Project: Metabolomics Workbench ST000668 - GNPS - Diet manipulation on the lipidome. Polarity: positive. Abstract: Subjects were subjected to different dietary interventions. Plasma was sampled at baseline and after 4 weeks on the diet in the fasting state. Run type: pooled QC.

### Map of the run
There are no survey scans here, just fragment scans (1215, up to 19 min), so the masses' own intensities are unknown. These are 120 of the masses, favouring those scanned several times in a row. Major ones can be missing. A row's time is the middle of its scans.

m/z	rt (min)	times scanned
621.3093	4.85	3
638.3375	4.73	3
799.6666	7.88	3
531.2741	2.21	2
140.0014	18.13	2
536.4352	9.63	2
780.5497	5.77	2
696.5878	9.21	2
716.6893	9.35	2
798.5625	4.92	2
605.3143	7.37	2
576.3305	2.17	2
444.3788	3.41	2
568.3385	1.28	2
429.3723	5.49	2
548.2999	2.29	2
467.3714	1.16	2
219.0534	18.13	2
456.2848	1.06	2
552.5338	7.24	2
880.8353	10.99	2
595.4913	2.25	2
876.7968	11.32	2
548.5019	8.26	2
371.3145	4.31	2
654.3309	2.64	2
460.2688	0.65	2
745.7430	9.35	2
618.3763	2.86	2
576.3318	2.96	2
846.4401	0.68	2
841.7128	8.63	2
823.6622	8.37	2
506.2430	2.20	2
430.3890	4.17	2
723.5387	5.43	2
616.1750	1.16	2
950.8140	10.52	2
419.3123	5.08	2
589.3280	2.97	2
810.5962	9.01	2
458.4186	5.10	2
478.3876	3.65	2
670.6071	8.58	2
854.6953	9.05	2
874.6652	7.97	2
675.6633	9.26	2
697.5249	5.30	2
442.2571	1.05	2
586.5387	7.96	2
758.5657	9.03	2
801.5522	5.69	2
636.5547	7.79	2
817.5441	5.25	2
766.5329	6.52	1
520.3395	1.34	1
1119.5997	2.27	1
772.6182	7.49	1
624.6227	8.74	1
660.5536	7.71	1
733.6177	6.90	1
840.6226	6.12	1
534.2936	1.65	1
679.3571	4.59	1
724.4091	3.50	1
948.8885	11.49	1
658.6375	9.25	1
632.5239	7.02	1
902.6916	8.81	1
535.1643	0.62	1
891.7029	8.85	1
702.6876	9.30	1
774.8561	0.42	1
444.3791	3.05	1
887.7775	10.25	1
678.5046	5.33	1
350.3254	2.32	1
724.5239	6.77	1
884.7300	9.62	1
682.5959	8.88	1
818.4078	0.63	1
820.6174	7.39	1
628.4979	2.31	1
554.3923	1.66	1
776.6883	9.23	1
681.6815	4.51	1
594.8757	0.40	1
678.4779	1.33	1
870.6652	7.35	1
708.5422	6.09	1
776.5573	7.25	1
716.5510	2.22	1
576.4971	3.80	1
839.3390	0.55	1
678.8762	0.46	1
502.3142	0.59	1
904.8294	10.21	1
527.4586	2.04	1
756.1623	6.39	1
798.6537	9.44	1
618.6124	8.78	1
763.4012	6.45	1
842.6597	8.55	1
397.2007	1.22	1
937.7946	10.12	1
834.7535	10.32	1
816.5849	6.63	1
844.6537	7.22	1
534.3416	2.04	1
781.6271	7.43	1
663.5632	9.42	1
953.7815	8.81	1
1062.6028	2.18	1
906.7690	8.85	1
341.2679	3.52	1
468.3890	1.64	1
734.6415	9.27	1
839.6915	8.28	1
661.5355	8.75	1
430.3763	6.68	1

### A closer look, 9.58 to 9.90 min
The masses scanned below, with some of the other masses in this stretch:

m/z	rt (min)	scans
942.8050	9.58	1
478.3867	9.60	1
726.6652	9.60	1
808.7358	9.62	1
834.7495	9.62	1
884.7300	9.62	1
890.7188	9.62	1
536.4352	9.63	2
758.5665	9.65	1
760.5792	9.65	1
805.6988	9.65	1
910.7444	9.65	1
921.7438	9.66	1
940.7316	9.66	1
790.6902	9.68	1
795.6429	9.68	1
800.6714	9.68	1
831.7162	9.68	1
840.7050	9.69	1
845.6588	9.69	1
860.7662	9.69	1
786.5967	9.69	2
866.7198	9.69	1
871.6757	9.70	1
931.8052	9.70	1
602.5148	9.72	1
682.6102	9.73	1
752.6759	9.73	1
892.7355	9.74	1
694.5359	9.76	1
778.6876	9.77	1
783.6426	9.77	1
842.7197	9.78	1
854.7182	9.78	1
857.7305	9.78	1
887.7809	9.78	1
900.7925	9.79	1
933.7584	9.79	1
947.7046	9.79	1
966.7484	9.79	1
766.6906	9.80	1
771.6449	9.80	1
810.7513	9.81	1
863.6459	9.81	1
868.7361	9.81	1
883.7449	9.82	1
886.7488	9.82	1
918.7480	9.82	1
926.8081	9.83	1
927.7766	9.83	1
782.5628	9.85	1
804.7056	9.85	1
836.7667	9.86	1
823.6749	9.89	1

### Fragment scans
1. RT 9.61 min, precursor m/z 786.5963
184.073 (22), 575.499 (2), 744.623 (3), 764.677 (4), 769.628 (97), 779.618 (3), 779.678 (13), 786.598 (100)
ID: Ion formula probably C44H85NO8P+.

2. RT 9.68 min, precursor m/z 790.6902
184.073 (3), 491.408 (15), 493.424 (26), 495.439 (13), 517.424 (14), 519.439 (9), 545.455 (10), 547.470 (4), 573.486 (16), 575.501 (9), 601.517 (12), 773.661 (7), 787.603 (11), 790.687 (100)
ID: Peaks explained: 573.486 C37H65O4+, 493.424 C31H57O4+. Level 3: TG 46:3 | C49H88O6 | [M+NH4]+.

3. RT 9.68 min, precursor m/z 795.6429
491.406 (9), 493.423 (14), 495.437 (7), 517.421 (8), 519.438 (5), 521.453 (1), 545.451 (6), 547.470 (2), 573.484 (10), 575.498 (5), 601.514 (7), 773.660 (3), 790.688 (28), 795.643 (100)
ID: Appears at about the same time as scan 2, and together they fit one molecule, C49H88O6, as [M+NH4]+ there and [M+Na]+ here. That would make the ion C49H88NaO6+.

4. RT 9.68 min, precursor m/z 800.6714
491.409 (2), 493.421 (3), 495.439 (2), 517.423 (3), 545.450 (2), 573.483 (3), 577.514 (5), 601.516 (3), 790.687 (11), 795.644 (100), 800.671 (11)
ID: Ion formula probably C50H90NO6+. A better scan would help confirm this. Much of the strong signal is not assigned to this ion.

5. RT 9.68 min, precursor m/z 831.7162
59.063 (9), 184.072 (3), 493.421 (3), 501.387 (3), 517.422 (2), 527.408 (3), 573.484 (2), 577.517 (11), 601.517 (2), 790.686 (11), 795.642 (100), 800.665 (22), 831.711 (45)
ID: The ion is C51H95N2O6+. Another ion of the same compound would help confirm this. Much of the strong signal is not assigned to this ion.

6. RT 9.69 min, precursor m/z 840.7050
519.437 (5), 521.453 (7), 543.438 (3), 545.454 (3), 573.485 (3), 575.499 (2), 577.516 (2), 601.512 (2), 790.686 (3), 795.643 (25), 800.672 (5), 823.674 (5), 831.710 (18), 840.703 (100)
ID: The ion is C53H94NO6+. (p = 0.98)

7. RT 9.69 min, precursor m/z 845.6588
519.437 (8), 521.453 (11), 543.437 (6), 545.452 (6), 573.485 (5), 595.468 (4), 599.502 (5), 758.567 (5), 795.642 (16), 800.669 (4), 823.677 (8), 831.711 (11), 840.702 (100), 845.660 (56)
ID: Ion formula probably C53H90NaO6+.

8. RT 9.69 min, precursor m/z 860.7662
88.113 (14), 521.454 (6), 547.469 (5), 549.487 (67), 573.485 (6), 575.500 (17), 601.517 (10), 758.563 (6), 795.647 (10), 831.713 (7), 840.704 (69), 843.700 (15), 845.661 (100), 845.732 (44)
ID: The ion is C54H102NO6+. A better scan would help confirm this. Much of the strong signal is not assigned to this ion.

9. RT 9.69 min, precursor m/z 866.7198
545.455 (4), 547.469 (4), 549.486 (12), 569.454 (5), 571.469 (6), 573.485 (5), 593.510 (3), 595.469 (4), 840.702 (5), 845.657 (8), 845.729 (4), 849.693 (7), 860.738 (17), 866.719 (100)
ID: Peaks explained: 849.693 C55H93O6+, 571.469 C37H63O4+, 549.486 C35H65O4+. The ion is C55H96NO6+. (p = 0.97)

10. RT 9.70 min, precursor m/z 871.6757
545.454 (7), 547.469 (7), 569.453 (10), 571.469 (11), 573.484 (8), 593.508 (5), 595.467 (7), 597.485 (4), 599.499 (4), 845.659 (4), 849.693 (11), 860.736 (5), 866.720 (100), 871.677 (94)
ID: Ion formula probably C55H92NaO6+. Much of the strong signal is not assigned to this ion.

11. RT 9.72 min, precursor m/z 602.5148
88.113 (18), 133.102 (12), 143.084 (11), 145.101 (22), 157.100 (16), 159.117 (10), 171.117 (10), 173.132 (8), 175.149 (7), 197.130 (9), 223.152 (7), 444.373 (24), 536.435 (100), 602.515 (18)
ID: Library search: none. No confident formula. Small ions: 171.117 C13H15+, 145.101 C11H13+, 88.113 C5H14N+.

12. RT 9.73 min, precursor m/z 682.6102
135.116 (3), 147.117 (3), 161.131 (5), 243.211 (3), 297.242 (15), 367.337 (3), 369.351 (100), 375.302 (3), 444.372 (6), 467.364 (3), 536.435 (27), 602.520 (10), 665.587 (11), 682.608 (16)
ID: Assigned product ions: 665.587 C45H77O3+, 369.351 C27H45+, 297.242 C18H33O3+, 161.131 C12H17+. Lipid CE 18:2;O (C45H76O3, [M+NH4]+); chains and positions are not fixed. (p = 0.94)

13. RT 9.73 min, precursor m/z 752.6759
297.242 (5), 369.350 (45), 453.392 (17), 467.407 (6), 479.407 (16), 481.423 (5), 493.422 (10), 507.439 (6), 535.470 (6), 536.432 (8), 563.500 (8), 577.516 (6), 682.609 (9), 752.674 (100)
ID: Fragment formulas: 682.609 C45H80NO3+, 563.500 C36H67O4+, 493.422 C31H57O4+, 479.407 C30H55O4+, 453.392 C28H53O4+, 369.350 C27H45+. triacylglycerol; TG 43:1; C46H86O6; [M+NH4]+.

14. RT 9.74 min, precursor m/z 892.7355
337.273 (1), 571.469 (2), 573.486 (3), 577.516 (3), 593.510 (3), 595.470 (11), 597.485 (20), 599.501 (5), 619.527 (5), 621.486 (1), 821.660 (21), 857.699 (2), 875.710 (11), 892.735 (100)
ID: Fragment formulas: 875.710 C57H95O6+, 821.660 C53H89O6+, 619.527 C39H71O5+, 599.501 C39H67O4+, 597.485 C39H65O4+, 595.470 C39H63O4+. Lipid: TG 54:8 (C57H94O6, [M+NH4]+).

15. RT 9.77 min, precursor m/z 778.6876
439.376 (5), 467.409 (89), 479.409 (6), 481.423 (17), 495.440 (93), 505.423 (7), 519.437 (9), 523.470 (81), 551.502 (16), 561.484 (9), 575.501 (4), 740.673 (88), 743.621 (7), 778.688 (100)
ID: The ion is C48H92NO6+. (p = 0.93)

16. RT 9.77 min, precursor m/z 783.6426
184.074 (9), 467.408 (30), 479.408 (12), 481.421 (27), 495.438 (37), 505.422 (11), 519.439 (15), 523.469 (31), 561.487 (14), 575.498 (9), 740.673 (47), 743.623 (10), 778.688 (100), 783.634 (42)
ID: The ion is C48H88NaO6+. Another ion of the same compound would help confirm this. (p = 0.91)

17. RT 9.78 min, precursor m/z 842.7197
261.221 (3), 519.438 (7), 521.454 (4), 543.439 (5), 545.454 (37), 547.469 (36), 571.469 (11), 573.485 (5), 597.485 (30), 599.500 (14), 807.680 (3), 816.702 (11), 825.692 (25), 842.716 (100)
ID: Assigned ions: 825.692 C53H93O6+, 597.485 C39H65O4+, 547.469 C35H63O4+, 545.454 C35H61O4+. The ion is C53H96NO6+. (p = 1.00)

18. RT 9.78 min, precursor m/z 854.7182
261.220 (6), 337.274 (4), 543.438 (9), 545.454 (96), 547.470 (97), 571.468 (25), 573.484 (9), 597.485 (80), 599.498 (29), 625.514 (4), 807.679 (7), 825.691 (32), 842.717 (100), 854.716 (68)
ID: Assigned product ions: 547.470 C35H63O4+, 545.454 C35H61O4+. The ion is C54H96NO6+. (p = 0.99)

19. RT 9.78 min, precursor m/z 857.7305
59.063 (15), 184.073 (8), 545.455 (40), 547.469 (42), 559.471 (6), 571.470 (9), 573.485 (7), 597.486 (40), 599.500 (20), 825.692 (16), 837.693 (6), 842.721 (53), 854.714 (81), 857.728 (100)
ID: Ion formula probably C53H97N2O6+. Another ion of the same compound would help confirm this.

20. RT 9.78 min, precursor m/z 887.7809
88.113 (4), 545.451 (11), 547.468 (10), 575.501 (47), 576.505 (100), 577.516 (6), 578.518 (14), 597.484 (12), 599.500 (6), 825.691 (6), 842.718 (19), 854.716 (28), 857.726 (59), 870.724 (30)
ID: Ion formula probably C56H104NO6+. The selected precursor is its M+1 isotope peak.

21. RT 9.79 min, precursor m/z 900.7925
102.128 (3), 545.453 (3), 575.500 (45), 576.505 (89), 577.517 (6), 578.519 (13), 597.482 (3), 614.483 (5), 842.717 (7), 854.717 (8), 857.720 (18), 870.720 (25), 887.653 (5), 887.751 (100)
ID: Fragments: 842.717 C53H96NO6+, 578.519 C36H68NO4+, 577.517 C37H69O4+, 575.500 C37H67O4+. Ion formula probably C57H106NO6+. Much of the strong signal is not assigned to this ion.

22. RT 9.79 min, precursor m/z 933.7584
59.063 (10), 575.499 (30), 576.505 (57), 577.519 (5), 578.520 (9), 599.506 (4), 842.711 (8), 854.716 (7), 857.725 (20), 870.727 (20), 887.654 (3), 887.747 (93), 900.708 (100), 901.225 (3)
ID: Ion formula probably C59H101N2O6+. Another ion of the same compound would help confirm this.

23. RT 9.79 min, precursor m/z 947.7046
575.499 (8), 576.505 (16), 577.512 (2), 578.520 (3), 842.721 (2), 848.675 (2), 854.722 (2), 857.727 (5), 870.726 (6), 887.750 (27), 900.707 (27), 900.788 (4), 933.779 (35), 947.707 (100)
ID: Ion formula probably C61H96NaO6+. Another ion of the same compound would help confirm this.

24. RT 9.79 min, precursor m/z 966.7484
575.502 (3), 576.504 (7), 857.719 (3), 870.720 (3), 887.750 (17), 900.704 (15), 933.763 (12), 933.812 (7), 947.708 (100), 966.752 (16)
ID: Ion formula probably C63H100NO6+. A better scan would help confirm this. Much of the strong signal is not assigned to this ion.

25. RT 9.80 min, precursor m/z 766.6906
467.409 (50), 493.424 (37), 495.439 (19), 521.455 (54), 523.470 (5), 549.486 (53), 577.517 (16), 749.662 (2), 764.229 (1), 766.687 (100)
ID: Assigned ions: 577.517 C37H69O4+, 549.486 C35H65O4+, 521.455 C33H61O4+, 495.439 C31H59O4+, 493.424 C31H57O4+, 467.409 C29H55O4+. Level 3: TG 44:1 | C47H88O6 | [M+NH4]+.

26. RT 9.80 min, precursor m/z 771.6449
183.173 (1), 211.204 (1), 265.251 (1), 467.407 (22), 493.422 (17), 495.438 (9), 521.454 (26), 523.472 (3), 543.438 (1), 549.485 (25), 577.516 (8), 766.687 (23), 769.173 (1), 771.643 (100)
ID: Elutes with scan 25, and together they fit one molecule, C47H88O6, as [M+NH4]+ there and [M+Na]+ here. The ion is then C47H88NaO6+.

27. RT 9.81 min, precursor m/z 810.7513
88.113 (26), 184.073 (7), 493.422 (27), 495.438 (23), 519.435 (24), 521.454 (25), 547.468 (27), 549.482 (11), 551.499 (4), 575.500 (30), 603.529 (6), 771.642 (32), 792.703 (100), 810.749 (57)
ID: Ion formula probably C50H100NO6+. Much of the strong signal is not assigned to this ion.

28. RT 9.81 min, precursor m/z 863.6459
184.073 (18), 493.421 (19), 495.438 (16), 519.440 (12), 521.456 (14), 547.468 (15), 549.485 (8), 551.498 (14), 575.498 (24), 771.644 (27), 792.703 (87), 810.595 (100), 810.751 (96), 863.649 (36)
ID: The ion is C53H92KO6+. (p = 0.91) Class: Glycerolipids. Another ion of the same compound would help confirm this.

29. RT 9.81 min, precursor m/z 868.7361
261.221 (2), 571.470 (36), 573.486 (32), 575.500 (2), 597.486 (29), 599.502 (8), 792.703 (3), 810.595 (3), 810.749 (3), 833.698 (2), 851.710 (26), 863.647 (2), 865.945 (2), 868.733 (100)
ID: Assigned product ions: 573.486 C37H65O4+, 571.470 C37H63O4+. Level 3: TG 52:6 | C55H94O6 | [M+NH4]+.

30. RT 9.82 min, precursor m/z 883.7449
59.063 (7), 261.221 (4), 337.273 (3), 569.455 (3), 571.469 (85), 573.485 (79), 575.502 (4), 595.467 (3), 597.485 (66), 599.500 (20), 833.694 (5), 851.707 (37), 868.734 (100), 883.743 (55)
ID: The ion is C55H99N2O6+. Another ion of the same compound would help confirm this. (p = 0.93)

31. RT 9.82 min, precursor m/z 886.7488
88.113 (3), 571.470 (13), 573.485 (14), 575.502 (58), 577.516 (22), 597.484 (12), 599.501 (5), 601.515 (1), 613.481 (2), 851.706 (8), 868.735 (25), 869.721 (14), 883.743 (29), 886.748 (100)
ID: Assigned ions: 869.721 C55H97O7+, 868.735 C55H98NO6+, 577.516 C37H69O4+, 575.502 C37H67O4+, 573.485 C37H65O4+, 571.470 C37H63O4+. The ion is C55H100NO7+. (p = 0.99) Class: Glycerolipids.

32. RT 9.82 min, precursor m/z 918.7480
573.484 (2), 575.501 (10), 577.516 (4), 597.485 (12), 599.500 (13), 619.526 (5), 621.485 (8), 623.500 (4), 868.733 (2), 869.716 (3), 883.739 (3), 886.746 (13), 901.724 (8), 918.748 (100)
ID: Fragments: 599.500 C39H67O4+, 597.485 C39H65O4+. The ion is C59H100NO6+. (p = 1.00) Class: Glycerolipids.

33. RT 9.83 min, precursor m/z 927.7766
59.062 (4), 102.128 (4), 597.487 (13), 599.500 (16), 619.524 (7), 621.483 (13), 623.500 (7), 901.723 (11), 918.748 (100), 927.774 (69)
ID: The ion is C57H103N2O7+. Another ion of the same compound would help confirm this.

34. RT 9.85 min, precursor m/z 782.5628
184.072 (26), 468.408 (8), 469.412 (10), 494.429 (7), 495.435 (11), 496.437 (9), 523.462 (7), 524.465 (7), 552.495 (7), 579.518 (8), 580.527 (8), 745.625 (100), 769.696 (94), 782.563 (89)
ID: Ion formula probably C44H81NO8P+. A better scan would help confirm this.

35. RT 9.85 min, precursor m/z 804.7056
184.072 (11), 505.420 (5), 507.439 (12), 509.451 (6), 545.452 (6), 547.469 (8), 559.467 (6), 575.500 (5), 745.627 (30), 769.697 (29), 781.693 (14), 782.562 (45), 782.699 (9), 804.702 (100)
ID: Ion formula probably C50H94NO6+.

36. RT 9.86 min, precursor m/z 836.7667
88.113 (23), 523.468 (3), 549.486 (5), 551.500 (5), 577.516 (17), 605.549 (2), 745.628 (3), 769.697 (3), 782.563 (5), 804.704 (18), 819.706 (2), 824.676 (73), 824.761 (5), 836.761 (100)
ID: Peaks explained: 577.516 C37H69O4+, 551.500 C35H67O4+, 549.486 C35H65O4+. Ion formula probably C52H102NO6+.

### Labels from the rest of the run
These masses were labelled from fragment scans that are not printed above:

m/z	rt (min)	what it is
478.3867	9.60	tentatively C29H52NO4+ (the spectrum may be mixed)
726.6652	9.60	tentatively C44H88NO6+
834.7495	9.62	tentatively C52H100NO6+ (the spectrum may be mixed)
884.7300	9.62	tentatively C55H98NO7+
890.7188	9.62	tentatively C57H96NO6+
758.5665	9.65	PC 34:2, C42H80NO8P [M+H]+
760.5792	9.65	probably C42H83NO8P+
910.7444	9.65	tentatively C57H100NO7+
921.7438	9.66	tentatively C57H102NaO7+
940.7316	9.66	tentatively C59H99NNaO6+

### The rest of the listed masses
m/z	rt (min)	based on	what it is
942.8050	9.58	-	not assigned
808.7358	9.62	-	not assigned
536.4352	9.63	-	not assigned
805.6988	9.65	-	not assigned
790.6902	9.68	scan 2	TG 46:3, C49H88O6 [M+NH4]+
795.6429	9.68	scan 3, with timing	probably [M+Na]+ of the molecule that gives 790.6902 (TG 46:3)
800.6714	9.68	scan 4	tentatively C50H90NO6+ (the spectrum may be mixed)
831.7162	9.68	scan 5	probably C51H95N2O6+ (the spectrum may be mixed)
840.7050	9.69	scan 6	C53H94NO6+
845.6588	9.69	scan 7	tentatively C53H90NaO6+
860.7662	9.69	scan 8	probably C54H102NO6+ (the spectrum may be mixed)
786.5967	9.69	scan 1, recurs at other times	tentatively C44H85NO8P+ (perhaps background, or a peak's tail)
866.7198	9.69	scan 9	C55H96NO6+
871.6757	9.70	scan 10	tentatively C55H92NaO6+ (the spectrum may be mixed)
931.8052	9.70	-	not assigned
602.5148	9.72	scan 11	not assigned
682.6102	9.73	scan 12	CE 18:2;O, C45H76O3 [M+NH4]+
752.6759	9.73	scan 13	TG 43:1, C46H86O6 [M+NH4]+
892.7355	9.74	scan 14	TG 54:8, C57H94O6 [M+NH4]+
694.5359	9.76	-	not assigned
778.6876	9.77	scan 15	C48H92NO6+
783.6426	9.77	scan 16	probably C48H88NaO6+
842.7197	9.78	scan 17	C53H96NO6+
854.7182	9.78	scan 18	C54H96NO6+
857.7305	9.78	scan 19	tentatively C53H97N2O6+
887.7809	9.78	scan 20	perhaps an isotope peak of C56H104NO6+
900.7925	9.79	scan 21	tentatively C57H106NO6+ (the spectrum may be mixed)
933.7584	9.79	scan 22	tentatively C59H101N2O6+
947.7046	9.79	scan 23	tentatively C61H96NaO6+
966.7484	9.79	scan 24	tentatively C63H100NO6+ (the spectrum may be mixed)
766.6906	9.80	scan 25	TG 44:1, C47H88O6 [M+NH4]+
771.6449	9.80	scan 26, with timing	probably [M+Na]+ of the molecule that gives 766.6906 (TG 44:1)
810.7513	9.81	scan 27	tentatively C50H100NO6+ (the spectrum may be mixed)
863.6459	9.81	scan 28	probably C53H92KO6+
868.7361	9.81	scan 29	TG 52:6, C55H94O6 [M+NH4]+
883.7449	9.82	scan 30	probably C55H99N2O6+
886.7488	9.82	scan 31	C55H100NO7+
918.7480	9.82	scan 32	C59H100NO6+
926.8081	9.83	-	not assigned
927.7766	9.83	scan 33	probably C57H103N2O7+
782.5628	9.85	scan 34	tentatively C44H81NO8P+
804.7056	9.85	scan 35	tentatively C50H94NO6+
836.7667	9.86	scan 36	tentatively C52H102NO6+
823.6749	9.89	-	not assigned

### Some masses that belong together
- At 9.68 min, 2 masses probably come from one molecule, TG 46:3 (C49H88O6): 790.6902 [M+NH4]+ and 795.6429 [M+Na]+.
- At 9.80 min, 2 masses probably come from one molecule, TG 44:1 (C47H88O6): 766.6906 [M+NH4]+ and 771.6449 [M+Na]+.